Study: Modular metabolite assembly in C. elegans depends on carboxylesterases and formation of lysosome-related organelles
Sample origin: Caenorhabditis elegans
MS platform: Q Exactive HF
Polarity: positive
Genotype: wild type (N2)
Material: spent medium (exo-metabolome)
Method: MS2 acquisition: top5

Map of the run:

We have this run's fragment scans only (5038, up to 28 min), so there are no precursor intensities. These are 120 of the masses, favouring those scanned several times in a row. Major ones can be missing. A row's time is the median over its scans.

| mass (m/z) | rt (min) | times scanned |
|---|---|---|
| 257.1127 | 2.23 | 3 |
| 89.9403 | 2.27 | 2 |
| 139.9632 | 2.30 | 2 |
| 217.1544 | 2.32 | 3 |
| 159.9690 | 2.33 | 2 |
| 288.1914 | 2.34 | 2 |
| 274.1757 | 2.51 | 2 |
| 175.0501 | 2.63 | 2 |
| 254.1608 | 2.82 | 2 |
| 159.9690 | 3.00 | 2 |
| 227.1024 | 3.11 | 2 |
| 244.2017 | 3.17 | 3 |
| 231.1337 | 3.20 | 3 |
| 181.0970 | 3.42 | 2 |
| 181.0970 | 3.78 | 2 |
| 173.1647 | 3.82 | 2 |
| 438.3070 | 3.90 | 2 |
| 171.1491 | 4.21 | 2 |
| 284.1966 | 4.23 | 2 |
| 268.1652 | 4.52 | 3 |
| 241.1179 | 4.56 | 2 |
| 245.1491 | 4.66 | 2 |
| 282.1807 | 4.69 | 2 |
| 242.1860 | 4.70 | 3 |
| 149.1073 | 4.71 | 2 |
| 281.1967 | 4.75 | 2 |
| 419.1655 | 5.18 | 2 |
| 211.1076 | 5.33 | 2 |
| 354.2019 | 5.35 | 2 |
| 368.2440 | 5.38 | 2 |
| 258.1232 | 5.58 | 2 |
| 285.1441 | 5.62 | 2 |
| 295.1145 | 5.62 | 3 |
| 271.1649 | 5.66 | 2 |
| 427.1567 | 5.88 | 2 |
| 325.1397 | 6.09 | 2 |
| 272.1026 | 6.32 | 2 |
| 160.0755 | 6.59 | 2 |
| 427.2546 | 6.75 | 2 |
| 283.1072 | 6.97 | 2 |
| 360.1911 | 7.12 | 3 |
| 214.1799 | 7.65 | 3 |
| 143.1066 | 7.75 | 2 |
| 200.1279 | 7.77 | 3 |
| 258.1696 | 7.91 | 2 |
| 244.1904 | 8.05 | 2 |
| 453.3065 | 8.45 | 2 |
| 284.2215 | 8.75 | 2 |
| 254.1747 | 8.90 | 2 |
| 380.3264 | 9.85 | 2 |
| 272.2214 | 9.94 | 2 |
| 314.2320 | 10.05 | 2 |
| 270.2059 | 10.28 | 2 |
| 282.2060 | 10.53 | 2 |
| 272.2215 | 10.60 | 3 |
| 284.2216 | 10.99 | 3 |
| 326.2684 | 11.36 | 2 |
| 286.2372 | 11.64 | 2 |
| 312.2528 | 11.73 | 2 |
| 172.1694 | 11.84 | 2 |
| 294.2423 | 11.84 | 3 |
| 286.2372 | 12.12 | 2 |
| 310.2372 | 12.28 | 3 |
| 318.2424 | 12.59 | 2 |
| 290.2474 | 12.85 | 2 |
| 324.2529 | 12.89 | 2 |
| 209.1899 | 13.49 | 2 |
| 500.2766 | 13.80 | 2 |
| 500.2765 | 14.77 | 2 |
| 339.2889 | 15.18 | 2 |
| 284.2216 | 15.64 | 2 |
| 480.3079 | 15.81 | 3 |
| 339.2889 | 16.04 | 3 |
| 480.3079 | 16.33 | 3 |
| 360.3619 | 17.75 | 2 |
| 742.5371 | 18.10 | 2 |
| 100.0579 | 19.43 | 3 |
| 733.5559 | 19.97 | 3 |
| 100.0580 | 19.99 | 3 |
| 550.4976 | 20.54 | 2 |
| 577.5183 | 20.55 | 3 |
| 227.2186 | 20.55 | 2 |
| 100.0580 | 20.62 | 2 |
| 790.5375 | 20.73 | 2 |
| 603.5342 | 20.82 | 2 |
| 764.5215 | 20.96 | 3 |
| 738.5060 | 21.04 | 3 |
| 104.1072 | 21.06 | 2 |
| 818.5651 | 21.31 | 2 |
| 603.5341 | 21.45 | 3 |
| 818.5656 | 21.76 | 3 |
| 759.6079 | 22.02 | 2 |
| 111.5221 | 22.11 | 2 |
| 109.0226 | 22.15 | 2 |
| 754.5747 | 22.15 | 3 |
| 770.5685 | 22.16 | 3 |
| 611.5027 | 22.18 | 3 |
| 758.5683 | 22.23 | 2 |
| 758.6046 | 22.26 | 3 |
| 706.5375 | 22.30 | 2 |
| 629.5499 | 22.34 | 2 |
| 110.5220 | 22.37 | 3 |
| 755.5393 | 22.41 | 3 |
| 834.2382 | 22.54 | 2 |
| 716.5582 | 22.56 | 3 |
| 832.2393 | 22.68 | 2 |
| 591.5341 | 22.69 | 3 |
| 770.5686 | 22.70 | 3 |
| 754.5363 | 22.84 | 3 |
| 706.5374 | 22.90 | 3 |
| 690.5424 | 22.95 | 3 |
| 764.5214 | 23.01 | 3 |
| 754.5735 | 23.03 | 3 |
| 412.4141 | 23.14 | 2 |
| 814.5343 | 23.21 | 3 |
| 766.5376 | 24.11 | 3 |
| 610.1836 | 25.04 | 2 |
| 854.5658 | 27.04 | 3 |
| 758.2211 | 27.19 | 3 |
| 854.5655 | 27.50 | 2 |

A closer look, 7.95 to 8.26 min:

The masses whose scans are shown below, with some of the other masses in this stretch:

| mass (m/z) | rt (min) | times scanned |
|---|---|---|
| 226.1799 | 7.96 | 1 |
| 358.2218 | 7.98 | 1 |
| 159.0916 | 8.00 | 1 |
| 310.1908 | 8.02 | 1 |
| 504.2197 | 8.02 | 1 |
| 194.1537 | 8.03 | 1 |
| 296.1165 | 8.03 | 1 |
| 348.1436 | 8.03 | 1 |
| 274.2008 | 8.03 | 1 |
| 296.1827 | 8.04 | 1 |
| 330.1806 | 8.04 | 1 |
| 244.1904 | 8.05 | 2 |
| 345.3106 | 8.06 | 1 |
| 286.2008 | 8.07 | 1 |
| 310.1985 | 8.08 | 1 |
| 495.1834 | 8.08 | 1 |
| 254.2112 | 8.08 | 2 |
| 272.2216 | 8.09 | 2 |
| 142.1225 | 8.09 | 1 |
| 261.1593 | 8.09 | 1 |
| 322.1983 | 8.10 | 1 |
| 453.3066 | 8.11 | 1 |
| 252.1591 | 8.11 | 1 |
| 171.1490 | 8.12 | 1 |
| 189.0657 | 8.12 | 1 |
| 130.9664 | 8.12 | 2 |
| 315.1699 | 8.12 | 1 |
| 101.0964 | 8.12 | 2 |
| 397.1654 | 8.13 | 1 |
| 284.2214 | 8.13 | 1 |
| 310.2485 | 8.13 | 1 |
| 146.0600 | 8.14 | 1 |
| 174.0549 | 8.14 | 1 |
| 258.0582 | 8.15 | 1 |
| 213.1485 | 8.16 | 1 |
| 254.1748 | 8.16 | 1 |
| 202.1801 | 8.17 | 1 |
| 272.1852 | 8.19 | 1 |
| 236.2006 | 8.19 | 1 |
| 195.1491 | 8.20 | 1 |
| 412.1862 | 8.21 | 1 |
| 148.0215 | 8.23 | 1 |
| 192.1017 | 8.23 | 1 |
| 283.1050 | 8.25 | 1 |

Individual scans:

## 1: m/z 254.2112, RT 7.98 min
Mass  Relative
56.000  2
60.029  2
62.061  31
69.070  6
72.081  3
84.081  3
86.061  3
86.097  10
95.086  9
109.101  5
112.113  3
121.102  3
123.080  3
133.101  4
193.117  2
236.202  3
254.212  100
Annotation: Fragments are those of a N-acylethanolamine. Mass fits NAE 13:2, C15H27NO2, as [M+H]+.
Fragment ions:
- 62.061 C2H8NO+ (C13H20O lost)
- 69.070 C5H9+ (C10H19NO2 lost)
- 72.081 C4H10N+ (C11H18O2 lost)
- 84.081 C5H10N+ (C10H18O2 lost)
- 86.061 C4H8NO+ (C11H20O lost)
- 95.086 C7H11+ (C8H17NO2 lost)
- 109.101 C8H13+ (C7H15NO2 lost)
- 112.113 C7H14N+ (C8H14O2 lost)
- 121.102 C9H13+ (C6H15NO2 lost)
- 123.080 C8H11O+ (C7H17NO lost)
- 133.101 C10H13+
- 236.202 C15H26NO+ (H2O lost)
- 254.212 C15H28NO2+ precursor

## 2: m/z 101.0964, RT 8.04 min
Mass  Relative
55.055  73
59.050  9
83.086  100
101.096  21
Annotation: Likely formula C6H12O ([M+H]+, ion C6H13O+).
Fragment ions:
- 55.055 C4H7+ (C2H6O lost)
- 59.050 C3H7O+ (C3H6 lost)
- 83.086 C6H11+ (H2O lost)
- 101.096 C6H13O+ precursor

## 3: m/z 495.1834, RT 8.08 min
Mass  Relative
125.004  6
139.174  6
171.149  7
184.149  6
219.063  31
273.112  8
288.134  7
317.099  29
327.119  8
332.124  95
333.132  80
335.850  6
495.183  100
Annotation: Tentative composition C22H32NaO11+.
Fragment ions:
- 219.063 C10H12NaO4+
- 273.112 C16H17O4+
- 332.124 C16H21NaO6+•
- 333.132 C16H22NaO6+ (C6H10O5 lost)
- 495.183 C22H32NaO11+ precursor

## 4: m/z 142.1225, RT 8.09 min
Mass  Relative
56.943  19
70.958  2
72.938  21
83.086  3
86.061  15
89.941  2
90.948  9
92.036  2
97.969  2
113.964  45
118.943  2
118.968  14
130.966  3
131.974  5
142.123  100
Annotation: Likely inorganic or metal-containing ion.

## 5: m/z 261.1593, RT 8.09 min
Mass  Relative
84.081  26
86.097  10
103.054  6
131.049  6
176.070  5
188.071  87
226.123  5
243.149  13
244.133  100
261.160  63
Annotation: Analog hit: C3 1 N-Acyl Cadaverine | C=CC(=O)NCCCCCN | [M+H]+ | delta +104.0262 | +C7H4O. Likely C15H20N2O2, observed as [M+H]+. The formula is firmer than the structure.
Fragment ions:
- 84.081 C5H10N+ (C10H11NO2 lost)
- 86.097 C5H12N+ (C10H9NO2 lost)
- 188.071 C11H10NO2+ (C4H11N lost)
- 244.133 C15H18NO2+ (NH3 lost)
- 261.160 C15H21N2O2+ precursor

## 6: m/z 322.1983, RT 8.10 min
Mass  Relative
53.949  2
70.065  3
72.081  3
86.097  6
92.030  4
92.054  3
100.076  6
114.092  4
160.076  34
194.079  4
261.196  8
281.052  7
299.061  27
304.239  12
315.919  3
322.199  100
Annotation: Fragments with one fitting formula: 114.092 C6H12NO+, 100.076 C5H10NO+, 86.097 C5H12N+, 72.081 C4H10N+, 70.065 C4H8N+. Possible markers: 86.097 (leucine or isoleucine immonium).

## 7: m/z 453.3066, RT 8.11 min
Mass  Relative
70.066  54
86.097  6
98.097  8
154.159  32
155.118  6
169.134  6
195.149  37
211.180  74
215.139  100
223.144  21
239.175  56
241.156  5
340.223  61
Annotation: Likely formula C23H40N4O5 ([M+H]+, ion C23H41N4O5+).
Fragment ions:
- 70.066 C4H8N+
- 86.097 C5H12N+
- 98.097 C6H12N+
- 154.159 C10H20N+
- 155.118 C8H15N2O+
- 169.134 C9H17N2O+
- 195.149 C11H19N2O+
- 211.180 C12H23N2O+
- 215.139 C10H19N2O3+
- 223.144 C12H19N2O2+
- 239.175 C13H23N2O2+
- 241.156 C12H21N2O3+
- 340.223 C17H30N3O4+ (C6H11NO lost)

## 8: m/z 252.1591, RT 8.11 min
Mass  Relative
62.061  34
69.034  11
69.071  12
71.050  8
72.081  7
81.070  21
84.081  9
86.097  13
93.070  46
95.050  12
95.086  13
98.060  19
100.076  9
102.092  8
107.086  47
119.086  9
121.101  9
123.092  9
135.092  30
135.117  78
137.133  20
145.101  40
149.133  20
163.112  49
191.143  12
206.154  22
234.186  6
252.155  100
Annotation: Neutral losses: CH2O2 to 206.154. Fragments with one fitting formula: 149.133 C11H17+, 145.101 C11H13+, 137.133 C10H17+, 135.117 C10H15+, 121.101 C9H13+, 119.086 C9H11+, 107.086 C8H11+, 102.092 C5H12NO+, 100.076 C5H10NO+, 98.060 C5H8NO+, 95.086 C7H11+, 95.050 C6H7O+, 93.070 C7H9+, 86.097 C5H12N+, 84.081 C5H10N+, 81.070 C6H9+, 72.081 C4H10N+, 71.050 C4H7O+, 69.071 C5H9+, 69.034 C4H5O+. Possible markers: 86.097 (leucine or isoleucine immonium).

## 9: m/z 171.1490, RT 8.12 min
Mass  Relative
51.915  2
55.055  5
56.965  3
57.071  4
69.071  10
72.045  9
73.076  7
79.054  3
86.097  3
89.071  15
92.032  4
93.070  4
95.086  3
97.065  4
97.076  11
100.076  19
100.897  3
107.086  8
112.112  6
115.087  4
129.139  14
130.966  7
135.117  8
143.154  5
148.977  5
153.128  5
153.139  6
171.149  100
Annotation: Likely formula C9H18N2O ([M+H]+, ion C9H19N2O+).
Fragment ions:
- 55.055 C4H7+ (C5H12N2O lost)
- 57.071 C4H9+ (C5H10N2O lost)
- 69.071 C5H9+ (C4H10N2O lost)
- 72.045 C3H6NO+ (C6H13N lost)
- 73.076 C3H9N2+ (C6H10O lost)
- 79.054 C6H7+
- 86.097 C5H12N+ (C4H7NO lost)
- 89.071 C3H9N2O+ (C6H10 lost)
- 93.070 C7H9+
- 95.086 C7H11+ (C2H8N2O lost)
- 97.065 C6H9O+ (C3H10N2 lost)
- 97.076 C5H9N2+ (C4H10O lost)
- 100.076 C5H10NO+ (C4H9N lost)
- 107.086 C8H11+
- 112.112 C7H14N+ (C2H5NO lost)
- 115.087 C5H11N2O+ (C4H8 lost)
- 129.139 C7H17N2+ (C2H2O lost)
- 153.139 C9H17N2+ (H2O lost)
- 171.149 C9H19N2O+ precursor

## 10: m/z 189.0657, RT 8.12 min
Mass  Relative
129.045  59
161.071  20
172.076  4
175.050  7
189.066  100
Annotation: Likely formula C10H8N2O2 ([M+H]+, ion C10H9N2O2+).
Fragment ions:
- 129.045 C8H5N2+ (C2H4O2 lost)
- 161.071 C9H9N2O+ (CO lost)
- 175.050 C9H7N2O2+ (CH2 lost)
- 189.066 C10H9N2O2+ precursor

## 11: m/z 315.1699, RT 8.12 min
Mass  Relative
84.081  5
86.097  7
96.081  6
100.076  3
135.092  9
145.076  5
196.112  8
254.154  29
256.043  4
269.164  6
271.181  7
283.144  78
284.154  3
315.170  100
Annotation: Likely formula C18H22N2O3 ([M+H]+, ion C18H23N2O3+).
Fragment ions:
- 84.081 C5H10N+
- 86.097 C5H12N+
- 96.081 C6H10N+
- 100.076 C5H10NO+
- 135.092 C8H11N2+ (C10H12O3 lost)
- 145.076 C9H9N2+ (C9H14O3 lost)
- 196.112 C14H14N+ (C4H9NO3 lost)
- 254.154 C17H20NO+ (CH3NO2 lost)
- 271.181 C17H23N2O+ (CO2 lost)
- 283.144 C17H19N2O2+ (CH4O lost)
- 315.170 C18H23N2O3+ precursor

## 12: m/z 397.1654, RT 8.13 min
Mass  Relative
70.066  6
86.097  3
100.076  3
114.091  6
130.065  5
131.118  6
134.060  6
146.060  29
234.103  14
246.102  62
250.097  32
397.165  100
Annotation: Likely formula C24H20N4O2 ([M+H]+, ion C24H21N4O2+).
Fragment ions:
- 70.066 C4H8N+
- 100.076 C5H10NO+
- 114.091 C6H12NO+
- 130.065 C9H8N+
- 134.060 C8H8NO+
- 146.060 C9H8NO+
- 234.103 C15H12N3+ (C9H9NO2 lost)
- 246.102 C16H12N3+ (C8H9NO2 lost)
- 397.165 C24H21N4O2+ precursor

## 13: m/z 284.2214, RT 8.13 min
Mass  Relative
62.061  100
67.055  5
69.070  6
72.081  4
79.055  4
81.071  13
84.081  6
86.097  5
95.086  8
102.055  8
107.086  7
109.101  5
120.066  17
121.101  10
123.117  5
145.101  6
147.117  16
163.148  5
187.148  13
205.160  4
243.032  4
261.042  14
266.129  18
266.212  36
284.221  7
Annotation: Likely formula C16H29NO3 ([M+H]+, ion C16H30NO3+).
Fragment ions:
- 62.061 C2H8NO+
- 67.055 C5H7+
- 69.070 C5H9+
- 72.081 C4H10N+
- 79.055 C6H7+
- 81.071 C6H9+
- 84.081 C5H10N+
- 86.097 C5H12N+ (C11H18O3 lost)
- 95.086 C7H11+ (C9H19NO3 lost)
- 102.055 C4H8NO2+ (C12H22O lost)
- 107.086 C8H11+ (C8H19NO3 lost)
- 109.101 C8H13+ (C8H17NO3 lost)
- 120.066 C4H10NO3+ (C12H20 lost)
- 121.101 C9H13+ (C7H17NO3 lost)
- 123.117 C9H15+ (C7H15NO3 lost)
- 145.101 C11H13+
- 147.117 C11H15+
- 163.148 C12H19+ (C4H11NO3 lost)
- 187.148 C14H19+
- 205.160 C14H21O+
- 266.212 C16H28NO2+ (H2O lost)
- 284.221 C16H30NO3+ precursor

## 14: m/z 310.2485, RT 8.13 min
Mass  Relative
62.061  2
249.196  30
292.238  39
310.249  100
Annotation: Tentative composition C17H32N3O2+.
Fragment ions:
- 62.061 C2H8NO+
- 249.196 C15H25N2O+ (C2H7NO lost)
- 292.238 C17H30N3O+ (H2O lost)
- 310.249 C17H32N3O2+ precursor

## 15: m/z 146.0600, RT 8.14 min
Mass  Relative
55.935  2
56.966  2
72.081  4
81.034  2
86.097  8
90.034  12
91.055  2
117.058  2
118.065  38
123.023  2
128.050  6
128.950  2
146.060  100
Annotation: Ion formula C9H8NO+; adduct and structure open. Possibly formed in the source.
Fragment ions:
- 81.034 C5H5O+ (C4H3N lost)
- 90.034 C6H4N+ (C3H4O lost)
- 91.055 C7H7+ (C2HNO lost)
- 118.065 C8H8N+ (CO lost)
- 128.050 C9H6N+ (H2O lost)
- 146.060 C9H8NO+ precursor

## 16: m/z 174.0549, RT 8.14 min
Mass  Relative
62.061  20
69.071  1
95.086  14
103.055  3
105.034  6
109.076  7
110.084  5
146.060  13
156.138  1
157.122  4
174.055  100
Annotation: Likely formula C10H7NO2 ([M+H]+, ion C10H8NO2+).

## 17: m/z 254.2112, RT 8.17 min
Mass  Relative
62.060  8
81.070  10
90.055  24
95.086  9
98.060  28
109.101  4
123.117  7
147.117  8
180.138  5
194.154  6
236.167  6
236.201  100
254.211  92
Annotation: Ion formula C15H28NO2+; adduct and structure open.
Fragment ions:
- 62.060 C2H8NO+ (C13H20O lost)
- 81.070 C6H9+ (C9H19NO2 lost)
- 90.055 C3H8NO2+ (C12H20 lost)
- 95.086 C7H11+ (C8H17NO2 lost)
- 98.060 C5H8NO+ (C10H20O lost)
- 109.101 C8H13+ (C7H15NO2 lost)
- 123.117 C9H15+ (C6H13NO2 lost)
- 180.138 C11H18NO+ (C4H10O lost)
- 236.201 C15H26NO+ (H2O lost)
- 254.211 C15H28NO2+ precursor

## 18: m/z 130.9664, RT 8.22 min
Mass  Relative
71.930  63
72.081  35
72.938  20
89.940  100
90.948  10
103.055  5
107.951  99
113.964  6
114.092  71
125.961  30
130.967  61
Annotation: Likely inorganic or metal-containing ion.

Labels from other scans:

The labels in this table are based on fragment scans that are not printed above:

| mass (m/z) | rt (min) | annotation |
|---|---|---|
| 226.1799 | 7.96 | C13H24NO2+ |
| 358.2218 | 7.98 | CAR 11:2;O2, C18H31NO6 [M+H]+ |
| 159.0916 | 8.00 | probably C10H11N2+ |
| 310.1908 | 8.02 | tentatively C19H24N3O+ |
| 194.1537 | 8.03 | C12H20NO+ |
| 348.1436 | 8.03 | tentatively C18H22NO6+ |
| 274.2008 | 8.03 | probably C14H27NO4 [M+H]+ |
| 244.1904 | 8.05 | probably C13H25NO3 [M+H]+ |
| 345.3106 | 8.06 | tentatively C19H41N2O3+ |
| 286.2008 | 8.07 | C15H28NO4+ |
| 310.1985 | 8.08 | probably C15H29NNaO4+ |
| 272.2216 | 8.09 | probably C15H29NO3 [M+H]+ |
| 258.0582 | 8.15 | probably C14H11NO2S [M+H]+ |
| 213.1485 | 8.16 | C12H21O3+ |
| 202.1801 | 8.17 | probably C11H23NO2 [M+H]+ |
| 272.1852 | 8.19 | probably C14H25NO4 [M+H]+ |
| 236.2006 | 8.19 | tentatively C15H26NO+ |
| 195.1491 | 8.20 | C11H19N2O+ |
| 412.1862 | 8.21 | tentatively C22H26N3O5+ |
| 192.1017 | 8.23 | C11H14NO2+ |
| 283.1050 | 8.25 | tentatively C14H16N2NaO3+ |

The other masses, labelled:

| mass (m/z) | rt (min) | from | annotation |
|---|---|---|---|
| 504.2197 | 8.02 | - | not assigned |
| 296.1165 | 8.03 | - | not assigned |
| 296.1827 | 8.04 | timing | probably [M+Na]+ of the molecule that gives 274.2008 (C14H27NO4) |
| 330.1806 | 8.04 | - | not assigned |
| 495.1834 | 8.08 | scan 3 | tentatively C22H32NaO11+ |
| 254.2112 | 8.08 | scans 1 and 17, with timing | NAE 13:2, C15H27NO2 [M+H]+, though it may just be [M+H-H2O]+ of the molecule that gives 272.2216 (C15H29NO3) |
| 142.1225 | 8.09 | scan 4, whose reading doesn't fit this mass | not assigned |
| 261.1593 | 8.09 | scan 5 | probably C15H20N2O2 [M+H]+ |
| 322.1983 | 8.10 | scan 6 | not assigned |
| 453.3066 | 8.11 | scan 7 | probably C23H40N4O5 [M+H]+ |
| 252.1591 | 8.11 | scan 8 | not assigned |
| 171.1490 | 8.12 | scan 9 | probably C9H18N2O [M+H]+ |
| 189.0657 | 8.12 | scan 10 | probably C10H8N2O2 [M+H]+ |
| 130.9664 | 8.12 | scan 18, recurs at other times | probably an inorganic or metal-containing ion (perhaps background, or a peak's tail) |
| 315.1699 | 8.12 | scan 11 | probably C18H22N2O3 [M+H]+ |
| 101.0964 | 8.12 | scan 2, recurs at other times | probably C6H12O [M+H]+ (perhaps background, or a peak's tail) |
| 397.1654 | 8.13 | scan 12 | probably C24H20N4O2 [M+H]+ |
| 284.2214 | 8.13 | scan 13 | probably C16H29NO3 [M+H]+ |
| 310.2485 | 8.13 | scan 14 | tentatively C17H32N3O2+ |
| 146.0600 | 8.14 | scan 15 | probably C9H8NO+ |
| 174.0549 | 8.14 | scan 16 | probably C10H7NO2 [M+H]+ |
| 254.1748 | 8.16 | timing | probably [M+H-H2O]+ of the molecule that gives 272.1852 (C14H25NO4) |
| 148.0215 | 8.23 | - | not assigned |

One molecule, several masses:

- At 8.03 min, 2 masses probably come from one molecule, C14H27NO4: 274.2008 [M+H]+ and 296.1827 [M+Na]+.
- At 8.19 min, 2 masses probably come from one molecule, C14H25NO4: 272.1852 [M+H]+ and 254.1748 [M+H-H2O]+.